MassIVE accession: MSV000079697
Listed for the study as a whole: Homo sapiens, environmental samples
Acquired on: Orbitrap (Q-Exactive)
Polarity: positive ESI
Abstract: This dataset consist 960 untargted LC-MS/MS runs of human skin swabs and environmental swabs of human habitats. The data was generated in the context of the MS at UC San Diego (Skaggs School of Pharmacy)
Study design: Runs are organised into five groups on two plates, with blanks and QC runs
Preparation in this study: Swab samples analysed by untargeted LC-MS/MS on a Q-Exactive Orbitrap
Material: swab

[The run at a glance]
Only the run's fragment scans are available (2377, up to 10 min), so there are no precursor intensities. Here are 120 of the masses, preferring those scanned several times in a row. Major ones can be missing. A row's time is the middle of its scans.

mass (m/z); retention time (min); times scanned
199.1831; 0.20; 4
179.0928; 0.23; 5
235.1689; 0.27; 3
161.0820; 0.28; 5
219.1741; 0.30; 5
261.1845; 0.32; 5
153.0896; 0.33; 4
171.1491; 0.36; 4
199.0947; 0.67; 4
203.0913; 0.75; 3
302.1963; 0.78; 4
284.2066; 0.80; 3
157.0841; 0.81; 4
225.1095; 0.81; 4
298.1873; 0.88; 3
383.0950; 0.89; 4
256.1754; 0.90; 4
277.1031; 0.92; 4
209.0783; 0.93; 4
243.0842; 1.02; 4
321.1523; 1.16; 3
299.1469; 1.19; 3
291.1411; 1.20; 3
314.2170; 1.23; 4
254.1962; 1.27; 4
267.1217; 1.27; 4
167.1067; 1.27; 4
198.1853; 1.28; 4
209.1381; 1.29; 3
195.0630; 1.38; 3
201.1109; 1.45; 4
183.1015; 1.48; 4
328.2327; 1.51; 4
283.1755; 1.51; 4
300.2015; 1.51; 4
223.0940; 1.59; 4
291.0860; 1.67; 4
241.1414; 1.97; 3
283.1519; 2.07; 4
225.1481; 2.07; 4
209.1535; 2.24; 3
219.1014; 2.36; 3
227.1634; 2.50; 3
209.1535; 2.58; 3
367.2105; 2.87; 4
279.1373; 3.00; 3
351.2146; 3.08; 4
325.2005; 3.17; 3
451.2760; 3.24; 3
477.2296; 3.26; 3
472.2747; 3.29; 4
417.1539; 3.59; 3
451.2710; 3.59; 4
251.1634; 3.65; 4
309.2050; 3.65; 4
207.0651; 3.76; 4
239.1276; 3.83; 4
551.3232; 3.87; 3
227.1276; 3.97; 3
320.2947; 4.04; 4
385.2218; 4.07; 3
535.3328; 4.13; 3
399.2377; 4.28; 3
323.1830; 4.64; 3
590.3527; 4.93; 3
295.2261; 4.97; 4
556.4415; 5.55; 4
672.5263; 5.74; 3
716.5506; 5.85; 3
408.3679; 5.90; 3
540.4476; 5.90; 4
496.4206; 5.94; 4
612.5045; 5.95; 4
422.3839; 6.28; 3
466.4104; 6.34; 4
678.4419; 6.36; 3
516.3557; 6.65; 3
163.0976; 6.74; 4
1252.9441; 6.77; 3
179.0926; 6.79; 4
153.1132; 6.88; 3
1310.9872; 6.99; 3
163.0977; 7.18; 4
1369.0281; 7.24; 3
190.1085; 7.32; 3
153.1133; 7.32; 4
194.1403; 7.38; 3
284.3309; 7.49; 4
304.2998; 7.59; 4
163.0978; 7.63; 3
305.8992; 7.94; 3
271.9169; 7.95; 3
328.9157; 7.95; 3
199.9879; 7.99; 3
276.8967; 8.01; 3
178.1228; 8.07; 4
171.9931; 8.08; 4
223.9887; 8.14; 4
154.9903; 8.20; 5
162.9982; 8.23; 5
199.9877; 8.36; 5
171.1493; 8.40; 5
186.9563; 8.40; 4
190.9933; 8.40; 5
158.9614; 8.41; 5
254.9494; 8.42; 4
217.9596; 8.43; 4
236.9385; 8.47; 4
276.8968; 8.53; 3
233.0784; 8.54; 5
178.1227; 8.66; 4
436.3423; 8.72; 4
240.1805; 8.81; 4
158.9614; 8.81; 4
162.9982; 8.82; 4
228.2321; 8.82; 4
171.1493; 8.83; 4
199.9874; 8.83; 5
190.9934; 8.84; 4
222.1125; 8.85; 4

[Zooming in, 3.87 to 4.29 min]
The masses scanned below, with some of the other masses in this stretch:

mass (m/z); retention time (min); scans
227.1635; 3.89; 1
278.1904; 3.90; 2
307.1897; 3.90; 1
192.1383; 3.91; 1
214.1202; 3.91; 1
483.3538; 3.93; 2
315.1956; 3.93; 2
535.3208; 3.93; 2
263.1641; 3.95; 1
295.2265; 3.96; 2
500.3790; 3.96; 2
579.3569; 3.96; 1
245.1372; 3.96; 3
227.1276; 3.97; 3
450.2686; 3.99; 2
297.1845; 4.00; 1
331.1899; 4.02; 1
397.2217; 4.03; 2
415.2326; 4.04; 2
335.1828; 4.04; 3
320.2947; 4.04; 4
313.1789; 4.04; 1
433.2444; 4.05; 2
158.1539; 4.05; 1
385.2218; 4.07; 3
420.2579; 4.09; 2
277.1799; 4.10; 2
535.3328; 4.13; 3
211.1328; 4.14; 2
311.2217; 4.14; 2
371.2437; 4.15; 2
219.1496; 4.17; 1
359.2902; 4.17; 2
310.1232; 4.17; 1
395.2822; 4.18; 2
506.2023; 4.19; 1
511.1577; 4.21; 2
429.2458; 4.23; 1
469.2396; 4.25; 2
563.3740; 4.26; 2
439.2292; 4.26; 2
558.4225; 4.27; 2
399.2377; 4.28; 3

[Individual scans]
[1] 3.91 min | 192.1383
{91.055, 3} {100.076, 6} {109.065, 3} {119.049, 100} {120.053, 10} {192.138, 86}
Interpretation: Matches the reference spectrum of DEET. Formula C12H17NO, ion [M+H]+, structure CCN(CC)C(=O)c1cccc(C)c1. Compound class: Benzenoids / Benzene and substituted derivatives.
Peak assignments:
  192.138: C12H18NO+ precursor
  119.049: C8H7O+
  109.065: C7H9O+
  100.076: C5H10NO+
  91.055: C7H7+

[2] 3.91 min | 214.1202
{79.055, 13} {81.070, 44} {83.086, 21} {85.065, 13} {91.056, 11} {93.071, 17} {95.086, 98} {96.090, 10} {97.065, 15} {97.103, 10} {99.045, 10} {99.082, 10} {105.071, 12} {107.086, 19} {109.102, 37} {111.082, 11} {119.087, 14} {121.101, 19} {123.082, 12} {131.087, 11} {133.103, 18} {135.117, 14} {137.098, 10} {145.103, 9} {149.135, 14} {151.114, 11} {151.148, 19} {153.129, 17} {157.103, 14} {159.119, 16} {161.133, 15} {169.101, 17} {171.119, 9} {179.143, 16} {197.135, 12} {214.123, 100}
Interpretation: Appears at about the same time as scan 1, and the two masses fit one molecule, C12H17NO, as [M+H]+ there and [M+Na]+ here. Going by this scan only: Low-mass fragments fit 161.133 C12H17+, 135.117 C10H15+, 121.101 C9H13+, 109.102 C8H13+, 107.086 C8H11+, 97.065 C6H9O+, 95.086 C7H11+, 85.065 C5H9O+, 83.086 C6H11+, 81.070 C6H9+, 79.055 C6H7+.

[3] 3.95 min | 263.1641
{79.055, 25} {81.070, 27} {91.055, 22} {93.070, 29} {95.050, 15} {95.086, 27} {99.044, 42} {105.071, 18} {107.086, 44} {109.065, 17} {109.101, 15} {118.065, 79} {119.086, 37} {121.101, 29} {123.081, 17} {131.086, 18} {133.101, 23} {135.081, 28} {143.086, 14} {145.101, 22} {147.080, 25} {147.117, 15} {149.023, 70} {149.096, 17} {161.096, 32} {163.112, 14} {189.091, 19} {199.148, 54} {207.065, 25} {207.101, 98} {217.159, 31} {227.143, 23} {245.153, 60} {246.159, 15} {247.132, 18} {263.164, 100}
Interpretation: Composition C16H23O3+; not identified further. Confidence 1.00.
Peak assignments:
  263.164: C16H23O3+ precursor
  247.132: C15H19O3+
  245.153: C16H21O2+
  227.143: C16H19O+
  217.159: C15H21O+
  207.101: C12H15O3+
  199.148: C15H19+
  189.091: C12H13O2+
  163.112: C11H15O+
  161.096: C11H13O+
  149.096: C10H13O+
  149.023: C8H5O3+
  147.117: C11H15+
  147.080: C10H11O+
  145.101: C11H13+
  143.086: C11H11+
  135.081: C9H11O+
  133.101: C10H13+
  131.086: C10H11+
  123.081: C8H11O+
  121.101: C9H13+
  119.086: C9H11+
  109.101: C8H13+
  109.065: C7H9O+
  107.086: C8H11+
  99.044: C5H7O2+
  95.086: C7H11+
  95.050: C6H7O+
  93.070: C7H9+
  91.055: C7H7+
  81.070: C6H9+
  79.055: C6H7+

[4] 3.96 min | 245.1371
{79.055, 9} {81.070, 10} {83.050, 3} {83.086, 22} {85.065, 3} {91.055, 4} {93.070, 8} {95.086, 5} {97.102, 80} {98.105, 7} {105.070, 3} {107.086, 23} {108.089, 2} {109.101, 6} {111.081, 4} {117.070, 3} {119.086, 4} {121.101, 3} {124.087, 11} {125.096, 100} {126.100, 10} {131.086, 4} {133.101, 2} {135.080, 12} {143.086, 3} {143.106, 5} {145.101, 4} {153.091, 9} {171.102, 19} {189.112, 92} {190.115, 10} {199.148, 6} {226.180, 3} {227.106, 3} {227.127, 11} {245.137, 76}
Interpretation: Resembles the [M+H]+ spectrum of Diethyl 2-methyl-3-oxosuccinate (CCOC(=O)C(=O)C(C)C(=O)OCC, m/z 203.0914); the precursor differs by +C3H6. So [M+H]+ of C12H20O5. The link is tentative.
Peak assignments:
  245.137: C12H21O5+ precursor
  189.112: C9H17O4+
  171.102: C9H15O3+
  153.091: C9H13O2+
  135.080: C9H11O+
  125.096: C8H13O+
  121.101: C9H13+
  111.081: C7H11O+
  109.101: C8H13+
  107.086: C8H11+
  97.102: C7H13+
  93.070: C7H9+
  83.086: C6H11+
  81.070: C6H9+
  79.055: C6H7+

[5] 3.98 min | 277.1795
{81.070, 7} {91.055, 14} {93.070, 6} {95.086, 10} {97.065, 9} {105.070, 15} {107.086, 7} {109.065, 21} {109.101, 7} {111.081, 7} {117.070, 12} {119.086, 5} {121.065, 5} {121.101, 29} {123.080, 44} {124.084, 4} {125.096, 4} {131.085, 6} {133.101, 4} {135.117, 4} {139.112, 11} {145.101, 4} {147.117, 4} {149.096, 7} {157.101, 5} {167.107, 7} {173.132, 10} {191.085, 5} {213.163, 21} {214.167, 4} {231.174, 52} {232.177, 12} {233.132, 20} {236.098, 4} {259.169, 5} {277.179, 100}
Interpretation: Composition C17H25O3+; not identified further. Confidence 1.00.
Peak assignments:
  277.179: C17H25O3+ precursor
  259.169: C17H23O2+
  231.174: C16H23O+
  213.163: C16H21+
  173.132: C13H17+
  167.107: C10H15O2+
  157.101: C12H13+
  149.096: C10H13O+
  147.117: C11H15+
  145.101: C11H13+
  139.112: C9H15O+
  135.117: C10H15+
  133.101: C10H13+
  131.085: C10H11+
  125.096: C8H13O+
  123.080: C8H11O+
  121.101: C9H13+
  121.065: C8H9O+
  119.086: C9H11+
  117.070: C9H9+
  111.081: C7H11O+
  109.101: C8H13+
  109.065: C7H9O+
  107.086: C8H11+
  105.070: C8H9+
  97.065: C6H9O+
  95.086: C7H11+
  93.070: C7H9+
  91.055: C7H7+
  81.070: C6H9+

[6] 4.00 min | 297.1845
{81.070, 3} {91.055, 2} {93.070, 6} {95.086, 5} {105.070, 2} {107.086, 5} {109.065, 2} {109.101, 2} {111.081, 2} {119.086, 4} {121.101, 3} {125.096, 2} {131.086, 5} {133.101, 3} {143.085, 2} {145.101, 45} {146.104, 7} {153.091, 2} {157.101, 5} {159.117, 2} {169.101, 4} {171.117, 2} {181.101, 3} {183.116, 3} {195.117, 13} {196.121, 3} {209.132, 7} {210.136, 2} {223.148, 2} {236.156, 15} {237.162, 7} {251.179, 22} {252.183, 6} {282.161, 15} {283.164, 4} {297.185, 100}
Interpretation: Composition C20H25O2+; not identified further. Confidence 1.00. Class: Prenol lipids.
Peak assignments:
  297.185: C20H25O2+ precursor
  282.161: C19H22O2+•
  251.179: C19H23+
  236.156: C18H20+•
  209.132: C16H17+
  195.117: C15H15+
  183.116: C14H15+
  181.101: C14H13+
  171.117: C13H15+
  169.101: C13H13+
  157.101: C12H13+
  145.101: C11H13+
  143.085: C11H11+
  133.101: C10H13+
  131.086: C10H11+
  125.096: C8H13O+
  121.101: C9H13+
  119.086: C9H11+
  111.081: C7H11O+
  109.101: C8H13+
  109.065: C7H9O+
  107.086: C8H11+
  95.086: C7H11+
  93.070: C7H9+
  81.070: C6H9+

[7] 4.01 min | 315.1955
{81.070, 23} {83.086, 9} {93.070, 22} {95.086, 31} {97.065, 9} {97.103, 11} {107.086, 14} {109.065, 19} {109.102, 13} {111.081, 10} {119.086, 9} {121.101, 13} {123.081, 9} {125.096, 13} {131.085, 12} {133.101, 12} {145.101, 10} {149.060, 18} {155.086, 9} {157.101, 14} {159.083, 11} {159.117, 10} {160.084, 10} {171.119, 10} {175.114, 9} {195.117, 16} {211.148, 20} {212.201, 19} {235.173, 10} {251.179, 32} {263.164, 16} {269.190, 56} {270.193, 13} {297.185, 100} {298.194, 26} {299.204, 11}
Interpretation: Composition C20H27O3+; not identified further. Confidence 1.00. Class: Prenol lipids.
Peak assignments:
  298.194: C20H26O2+•
  297.185: C20H25O2+
  269.190: C19H25O+
  263.164: C16H23O3+
  251.179: C19H23+
  211.148: C16H19+
  195.117: C15H15+
  159.117: C12H15+
  157.101: C12H13+
  155.086: C12H11+
  149.060: C9H9O2+
  145.101: C11H13+
  133.101: C10H13+
  131.085: C10H11+
  125.096: C8H13O+
  123.081: C8H11O+
  121.101: C9H13+
  119.086: C9H11+
  111.081: C7H11O+
  109.102: C8H13+
  109.065: C7H9O+
  107.086: C8H11+
  97.065: C6H9O+
  95.086: C7H11+
  93.070: C7H9+
  83.086: C6H11+
  81.070: C6H9+

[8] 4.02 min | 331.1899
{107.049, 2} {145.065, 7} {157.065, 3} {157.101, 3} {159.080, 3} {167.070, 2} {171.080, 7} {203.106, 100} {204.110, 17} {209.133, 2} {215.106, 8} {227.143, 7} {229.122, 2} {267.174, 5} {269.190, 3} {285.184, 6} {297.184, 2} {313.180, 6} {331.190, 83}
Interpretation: Tentatively 15-Hydroxy-7-oxodehydroabietic acid, CC(C)(O)c1ccc2c(c1)C(=O)CC1C(C)(C(=O)O)CCCC21C (C20H26O4, [M+H]+). Confidence 0.61. Class: Prenol lipids.
Structure candidates for C20H26O4 [M+H]+, most likely first:
  15-Hydroxy-7-oxodehydroabietic acid, CC(C)(O)c1ccc2c(c1)C(=O)CC1C(C)(C(=O)O)CCCC21C 0.61
  not listed 0.39
Peak assignments:
  331.190: C20H27O4+ precursor
  313.180: C20H25O3+
  285.184: C19H25O2+
  267.174: C19H23O+
  227.143: C16H19O+
  215.106: C14H15O2+
  203.106: C13H15O2+
  171.080: C12H11O+
  145.065: C10H9O+

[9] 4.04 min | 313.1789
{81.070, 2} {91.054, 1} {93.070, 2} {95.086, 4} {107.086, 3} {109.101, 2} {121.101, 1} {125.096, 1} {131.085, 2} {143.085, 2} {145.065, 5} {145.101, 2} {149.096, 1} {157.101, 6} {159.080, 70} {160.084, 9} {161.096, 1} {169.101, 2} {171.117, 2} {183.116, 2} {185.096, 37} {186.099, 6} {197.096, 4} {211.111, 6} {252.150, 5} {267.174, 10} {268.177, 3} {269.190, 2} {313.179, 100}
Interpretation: Elutes with scan 8, and the two masses fit one molecule, C20H26O4, as [M+H]+ there and [M+H-H2O]+ here. That would make the ion C20H25O3+.
Peak assignments:
  313.179: C20H25O3+ precursor
  267.174: C19H23O+
  211.111: C15H15O+
  197.096: C14H13O+
  185.096: C13H13O+
  159.080: C11H11O+
  157.101: C12H13+
  145.065: C10H9O+
  107.086: C8H11+
  95.086: C7H11+

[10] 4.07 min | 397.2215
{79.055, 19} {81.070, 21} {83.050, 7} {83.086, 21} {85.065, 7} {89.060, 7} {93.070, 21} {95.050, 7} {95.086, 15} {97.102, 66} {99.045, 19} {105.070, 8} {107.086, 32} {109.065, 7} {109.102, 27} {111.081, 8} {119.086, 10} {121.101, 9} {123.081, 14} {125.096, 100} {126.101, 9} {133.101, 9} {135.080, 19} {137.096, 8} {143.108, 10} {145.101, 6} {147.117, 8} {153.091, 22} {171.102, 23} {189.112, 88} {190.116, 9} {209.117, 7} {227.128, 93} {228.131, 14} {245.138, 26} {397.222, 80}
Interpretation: Tentative composition C21H33O7+. Another ion of the same compound would help confirm this. Confidence 0.73.
Peak assignments:
  397.222: C21H33O7+ precursor
  245.138: C12H21O5+
  227.128: C12H19O4+
  209.117: C12H17O3+
  189.112: C9H17O4+
  171.102: C9H15O3+
  153.091: C9H13O2+
  147.117: C11H15+
  145.101: C11H13+
  137.096: C9H13O+
  135.080: C9H11O+
  133.101: C10H13+
  125.096: C8H13O+
  123.081: C8H11O+
  121.101: C9H13+
  119.086: C9H11+
  111.081: C7H11O+
  109.102: C8H13+
  109.065: C7H9O+
  107.086: C8H11+
  105.070: C8H9+
  99.045: C5H7O2+
  97.102: C7H13+
  95.086: C7H11+
  95.050: C6H7O+
  93.070: C7H9+
  89.060: C4H9O2+
  85.065: C5H9O+
  83.086: C6H11+
  83.050: C5H7O+
  81.070: C6H9+
  79.055: C6H7+

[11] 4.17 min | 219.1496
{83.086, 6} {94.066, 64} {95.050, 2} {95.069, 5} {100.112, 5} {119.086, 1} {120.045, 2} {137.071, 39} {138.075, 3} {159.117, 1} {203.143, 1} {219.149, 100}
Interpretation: Likely 1-cyclohexyl-3-phenylurea, O=C(Nc1ccccc1)NC1CCCCC1 (C13H18N2O, [M+H]+). Confidence 0.76. Class: Benzene and substituted derivatives.
Structure candidates for C13H18N2O [M+H]+, most likely first:
  1-cyclohexyl-3-phenylurea, O=C(Nc1ccccc1)NC1CCCCC1 0.76
  not listed 0.24
Peak assignments:
  219.149: C13H19N2O+ precursor
  137.071: C7H9N2O+
  100.112: C6H14N+
  94.066: C6H8N+
  83.086: C6H11+

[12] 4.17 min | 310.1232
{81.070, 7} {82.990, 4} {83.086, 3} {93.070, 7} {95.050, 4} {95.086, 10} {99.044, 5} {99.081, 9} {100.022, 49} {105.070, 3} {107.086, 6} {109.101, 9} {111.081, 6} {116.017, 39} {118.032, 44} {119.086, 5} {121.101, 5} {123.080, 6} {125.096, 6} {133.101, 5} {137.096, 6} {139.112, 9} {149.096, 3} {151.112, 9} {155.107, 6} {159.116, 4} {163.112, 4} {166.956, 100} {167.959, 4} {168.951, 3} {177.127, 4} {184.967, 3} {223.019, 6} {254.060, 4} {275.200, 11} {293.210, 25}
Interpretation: Low-mass fragments fit 133.101 C10H13+, 125.096 C8H13O+, 123.080 C8H11O+, 121.101 C9H13+, 119.086 C9H11+, 111.081 C7H11O+, 109.101 C8H13+, 107.086 C8H11+, 99.081 C6H11O+, 95.086 C7H11+, 93.070 C7H9+, 81.070 C6H9+.

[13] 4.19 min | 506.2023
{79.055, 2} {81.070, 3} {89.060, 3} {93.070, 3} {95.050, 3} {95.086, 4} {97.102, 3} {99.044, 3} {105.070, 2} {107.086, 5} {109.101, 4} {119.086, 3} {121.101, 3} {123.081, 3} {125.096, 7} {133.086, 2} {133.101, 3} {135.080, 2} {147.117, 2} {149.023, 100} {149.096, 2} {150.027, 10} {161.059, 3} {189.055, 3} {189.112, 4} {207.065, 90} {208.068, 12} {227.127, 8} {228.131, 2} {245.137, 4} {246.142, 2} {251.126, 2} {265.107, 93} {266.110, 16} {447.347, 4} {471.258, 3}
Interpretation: Ion C25H32NO10+, likely [M+NH4]+ of C25H28O10; structure open. Confidence 0.92. Class: Carboxylic acids and derivatives.
Structure candidates for C25H28O10 [M+NH4]+, most likely first:
  CC(O)COC(=O)c1ccc(C(=O)OCC(C)OC(=O)c2ccc(C(=O)OCC(C)O)cc2)cc1 0.06
  CC(O)COC(=O)c1ccccc1C(=O)OCC(C)OC(=O)c1ccccc1C(=O)OCC(C)O (in silico) 0.04
  not listed 0.90
Peak assignments:
  265.107: C14H17O5+
  227.127: C12H19O4+
  207.065: C11H11O4+
  189.112: C9H17O4+
  149.023: C8H5O3+
  125.096: C8H13O+
  109.101: C8H13+
  107.086: C8H11+
  95.086: C7H11+

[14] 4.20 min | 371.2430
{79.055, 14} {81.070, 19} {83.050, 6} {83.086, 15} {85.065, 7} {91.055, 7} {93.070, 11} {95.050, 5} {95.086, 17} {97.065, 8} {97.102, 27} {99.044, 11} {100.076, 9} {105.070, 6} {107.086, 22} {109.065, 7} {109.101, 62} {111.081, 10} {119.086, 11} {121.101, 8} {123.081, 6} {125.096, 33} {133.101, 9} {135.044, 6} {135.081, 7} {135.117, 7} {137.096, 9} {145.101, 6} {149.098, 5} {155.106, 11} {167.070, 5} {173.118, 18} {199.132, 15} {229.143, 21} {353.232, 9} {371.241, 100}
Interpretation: Tentative composition C20H35O6+. A better scan would help confirm this. Confidence 0.74.
Peak assignments:
  371.241: C20H35O6+ precursor
  353.232: C20H33O5+
  229.143: C12H21O4+
  199.132: C11H19O3+
  173.118: C9H17O3+
  167.070: C9H11O3+
  155.106: C9H15O2+
  145.101: C11H13+
  137.096: C9H13O+
  135.117: C10H15+
  135.081: C9H11O+
  135.044: C8H7O2+
  133.101: C10H13+
  125.096: C8H13O+
  123.081: C8H11O+
  121.101: C9H13+
  119.086: C9H11+
  111.081: C7H11O+
  109.101: C8H13+
  109.065: C7H9O+
  107.086: C8H11+
  105.070: C8H9+
  99.044: C5H7O2+
  97.102: C7H13+
  97.065: C6H9O+
  95.086: C7H11+
  95.050: C6H7O+
  93.070: C7H9+
  91.055: C7H7+
  85.065: C5H9O+
  83.086: C6H11+
  83.050: C5H7O+
  81.070: C6H9+
  79.055: C6H7+

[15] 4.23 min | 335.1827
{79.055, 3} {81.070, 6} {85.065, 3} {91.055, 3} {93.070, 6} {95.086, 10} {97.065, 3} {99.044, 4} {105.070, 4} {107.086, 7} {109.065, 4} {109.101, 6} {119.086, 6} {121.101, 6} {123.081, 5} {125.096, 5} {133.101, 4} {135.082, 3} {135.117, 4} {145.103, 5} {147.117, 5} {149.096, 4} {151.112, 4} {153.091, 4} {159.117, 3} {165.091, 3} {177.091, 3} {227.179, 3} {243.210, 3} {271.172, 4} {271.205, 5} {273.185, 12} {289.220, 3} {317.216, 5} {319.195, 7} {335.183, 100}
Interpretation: Tentative composition C17H28NaO5+. Confidence 0.61.
Structure candidates for C17H28O5 [M+Na]+, most likely first:
  Arteether, CCOC1OC2OC3(C)CCC4C(C)CCC(C1C)C24OO3 0.26
  not listed 0.74
Peak assignments:
  335.183: C17H28NaO5+ precursor
  177.091: C11H13O2+
  165.091: C10H13O2+
  159.117: C12H15+
  153.091: C9H13O2+
  151.112: C10H15O+
  149.096: C10H13O+
  147.117: C11H15+
  135.117: C10H15+
  133.101: C10H13+
  125.096: C8H13O+
  123.081: C8H11O+
  121.101: C9H13+
  119.086: C9H11+
  109.101: C8H13+
  109.065: C7H9O+
  107.086: C8H11+
  105.070: C8H9+
  99.044: C5H7O2+
  97.065: C6H9O+
  95.086: C7H11+
  93.070: C7H9+
  91.055: C7H7+
  85.065: C5H9O+
  81.070: C6H9+
  79.055: C6H7+

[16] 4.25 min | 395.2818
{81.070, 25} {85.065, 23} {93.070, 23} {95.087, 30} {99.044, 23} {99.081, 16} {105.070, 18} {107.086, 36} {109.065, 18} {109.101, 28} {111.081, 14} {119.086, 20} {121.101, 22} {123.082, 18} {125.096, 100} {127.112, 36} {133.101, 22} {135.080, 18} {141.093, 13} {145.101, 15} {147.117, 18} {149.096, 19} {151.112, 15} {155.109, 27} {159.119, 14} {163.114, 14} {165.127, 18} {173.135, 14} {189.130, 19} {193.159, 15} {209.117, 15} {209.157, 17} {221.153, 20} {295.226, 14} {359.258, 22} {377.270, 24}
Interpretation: Formula candidates: C20H43O5S+, score 0.11; C22H40N2O2P+, score 0.10. Low-mass fragments fit 165.127 C11H17O+, 149.096 C10H13O+, 147.117 C11H15+, 145.101 C11H13+, 135.080 C9H11O+, 133.101 C10H13+, 127.112 C8H15O+, 125.096 C8H13O+, 121.101 C9H13+, 119.086 C9H11+, 111.081 C7H11O+, 109.101 C8H13+, 109.065 C7H9O+, 107.086 C8H11+, 105.070 C8H9+, 99.081 C6H11O+, 99.044 C5H7O2+, 93.070 C7H9+, 85.065 C5H9O+, 81.070 C6H9+.

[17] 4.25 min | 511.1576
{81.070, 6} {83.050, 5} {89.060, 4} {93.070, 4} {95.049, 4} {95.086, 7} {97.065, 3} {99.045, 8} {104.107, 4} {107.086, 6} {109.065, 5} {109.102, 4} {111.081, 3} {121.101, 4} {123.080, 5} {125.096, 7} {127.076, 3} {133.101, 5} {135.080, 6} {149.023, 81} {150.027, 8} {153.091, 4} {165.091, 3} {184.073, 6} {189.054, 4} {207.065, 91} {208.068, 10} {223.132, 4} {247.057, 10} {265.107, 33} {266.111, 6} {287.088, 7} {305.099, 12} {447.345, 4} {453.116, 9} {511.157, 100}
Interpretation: Comes out with scan 13, and together they fit one molecule, C25H28O10, as [M+NH4]+ there and [M+Na]+ here. So this ion is probably C25H28NaO10+.
Structure candidates for C25H28O10 [M+Na]+, most likely first:
  CC(O)COC(=O)c1ccc(C(=O)OCC(C)OC(=O)c2ccc(C(=O)OCC(C)O)cc2)cc1 0.25
  CC(O)COC(=O)c1ccccc1C(=O)OCC(C)OC(=O)c1ccccc1C(=O)OCC(C)O (in silico) 0.06
  not listed 0.69
Peak assignments:
  511.157: C25H28NaO10+ precursor
  305.099: C14H18NaO6+
  287.088: C14H16NaO5+
  265.107: C14H17O5+
  247.057: C11H12NaO5+
  207.065: C11H11O4+
  189.054: C11H9O3+
  153.091: C9H13O2+
  149.023: C8H5O3+
  135.080: C9H11O+
  133.101: C10H13+
  125.096: C8H13O+
  123.080: C8H11O+
  121.101: C9H13+
  109.102: C8H13+
  109.065: C7H9O+
  107.086: C8H11+
  99.045: C5H7O2+
  95.086: C7H11+
  95.049: C6H7O+
  93.070: C7H9+
  89.060: C4H9O2+
  83.050: C5H7O+
  81.070: C6H9+

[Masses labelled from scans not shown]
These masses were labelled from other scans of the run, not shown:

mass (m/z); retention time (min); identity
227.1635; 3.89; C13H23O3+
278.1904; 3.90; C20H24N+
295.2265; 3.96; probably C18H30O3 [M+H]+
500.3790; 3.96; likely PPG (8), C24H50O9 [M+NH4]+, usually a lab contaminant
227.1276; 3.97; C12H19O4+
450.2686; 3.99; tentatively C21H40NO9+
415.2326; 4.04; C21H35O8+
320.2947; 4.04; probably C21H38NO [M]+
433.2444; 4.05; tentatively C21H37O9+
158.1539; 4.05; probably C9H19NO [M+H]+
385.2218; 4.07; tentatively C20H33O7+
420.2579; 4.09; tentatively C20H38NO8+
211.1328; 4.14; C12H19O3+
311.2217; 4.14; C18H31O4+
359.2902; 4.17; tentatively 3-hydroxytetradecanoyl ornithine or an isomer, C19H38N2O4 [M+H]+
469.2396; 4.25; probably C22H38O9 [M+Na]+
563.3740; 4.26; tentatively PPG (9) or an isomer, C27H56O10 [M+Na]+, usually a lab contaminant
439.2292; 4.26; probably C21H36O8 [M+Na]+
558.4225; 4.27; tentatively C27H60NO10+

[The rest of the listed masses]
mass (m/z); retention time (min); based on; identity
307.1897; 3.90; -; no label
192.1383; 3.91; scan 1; putatively DEET, C12H17NO [M+H]+
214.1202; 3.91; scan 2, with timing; probably [M+Na]+ of the molecule that gives 192.1383 (putatively DEET)
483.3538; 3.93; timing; probably [M+H]+ of the molecule that gives 500.3790 (likely PPG (8)), usually a lab contaminant
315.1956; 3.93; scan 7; C20H27O3+
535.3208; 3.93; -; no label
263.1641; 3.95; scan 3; C16H23O3+
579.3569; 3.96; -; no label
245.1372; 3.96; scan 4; probably C12H20O5 [M+H]+
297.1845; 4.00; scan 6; C20H25O2+
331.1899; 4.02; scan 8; tentatively 15-Hydroxy-7-oxodehydroabietic acid, C20H26O4 [M+H]+
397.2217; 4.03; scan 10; tentatively C21H33O7+
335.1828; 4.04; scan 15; tentatively C17H28NaO5+
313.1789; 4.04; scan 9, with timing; probably [M+H-H2O]+ of the molecule that gives 331.1899 (tentatively 15-Hydroxy-7-oxodehydroabietic acid)
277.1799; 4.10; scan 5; C17H25O3+
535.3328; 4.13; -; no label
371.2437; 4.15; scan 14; tentatively C20H35O6+
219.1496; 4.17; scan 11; likely 1-cyclohexyl-3-phenylurea, C13H18N2O [M+H]+
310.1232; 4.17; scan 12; no label
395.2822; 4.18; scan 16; no label
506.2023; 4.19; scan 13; probably C25H28O10 [M+NH4]+
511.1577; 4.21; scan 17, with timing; probably [M+Na]+ of the molecule that gives 506.2023 (C25H28O10)
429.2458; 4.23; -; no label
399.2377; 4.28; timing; probably [M+H-H2O]+ of the molecule that gives 439.2292 (C21H36O8)

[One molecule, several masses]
- At 3.91 min, 2 masses probably come from one molecule, putatively DEET (C12H17NO): 192.1383 [M+H]+ and 214.1202 [M+Na]+.
- At 3.96 min, 2 masses probably come from one molecule, likely PPG (8) (C24H50O9), usually a lab contaminant: 500.3790 [M+NH4]+ and 483.3538 [M+H]+.
- At 4.02 min, 2 masses probably come from one molecule, tentatively 15-Hydroxy-7-oxodehydroabietic acid (C20H26O4): 331.1899 [M+H]+ and 313.1789 [M+H-H2O]+.
- At 4.19 min, 2 masses probably come from one molecule, C25H28O10: 506.2023 [M+NH4]+ and 511.1577 [M+Na]+.
- At 4.26 min, 2 masses probably come from one molecule, C21H36O8: 439.2292 [M+Na]+ and 399.2377 [M+H-H2O]+.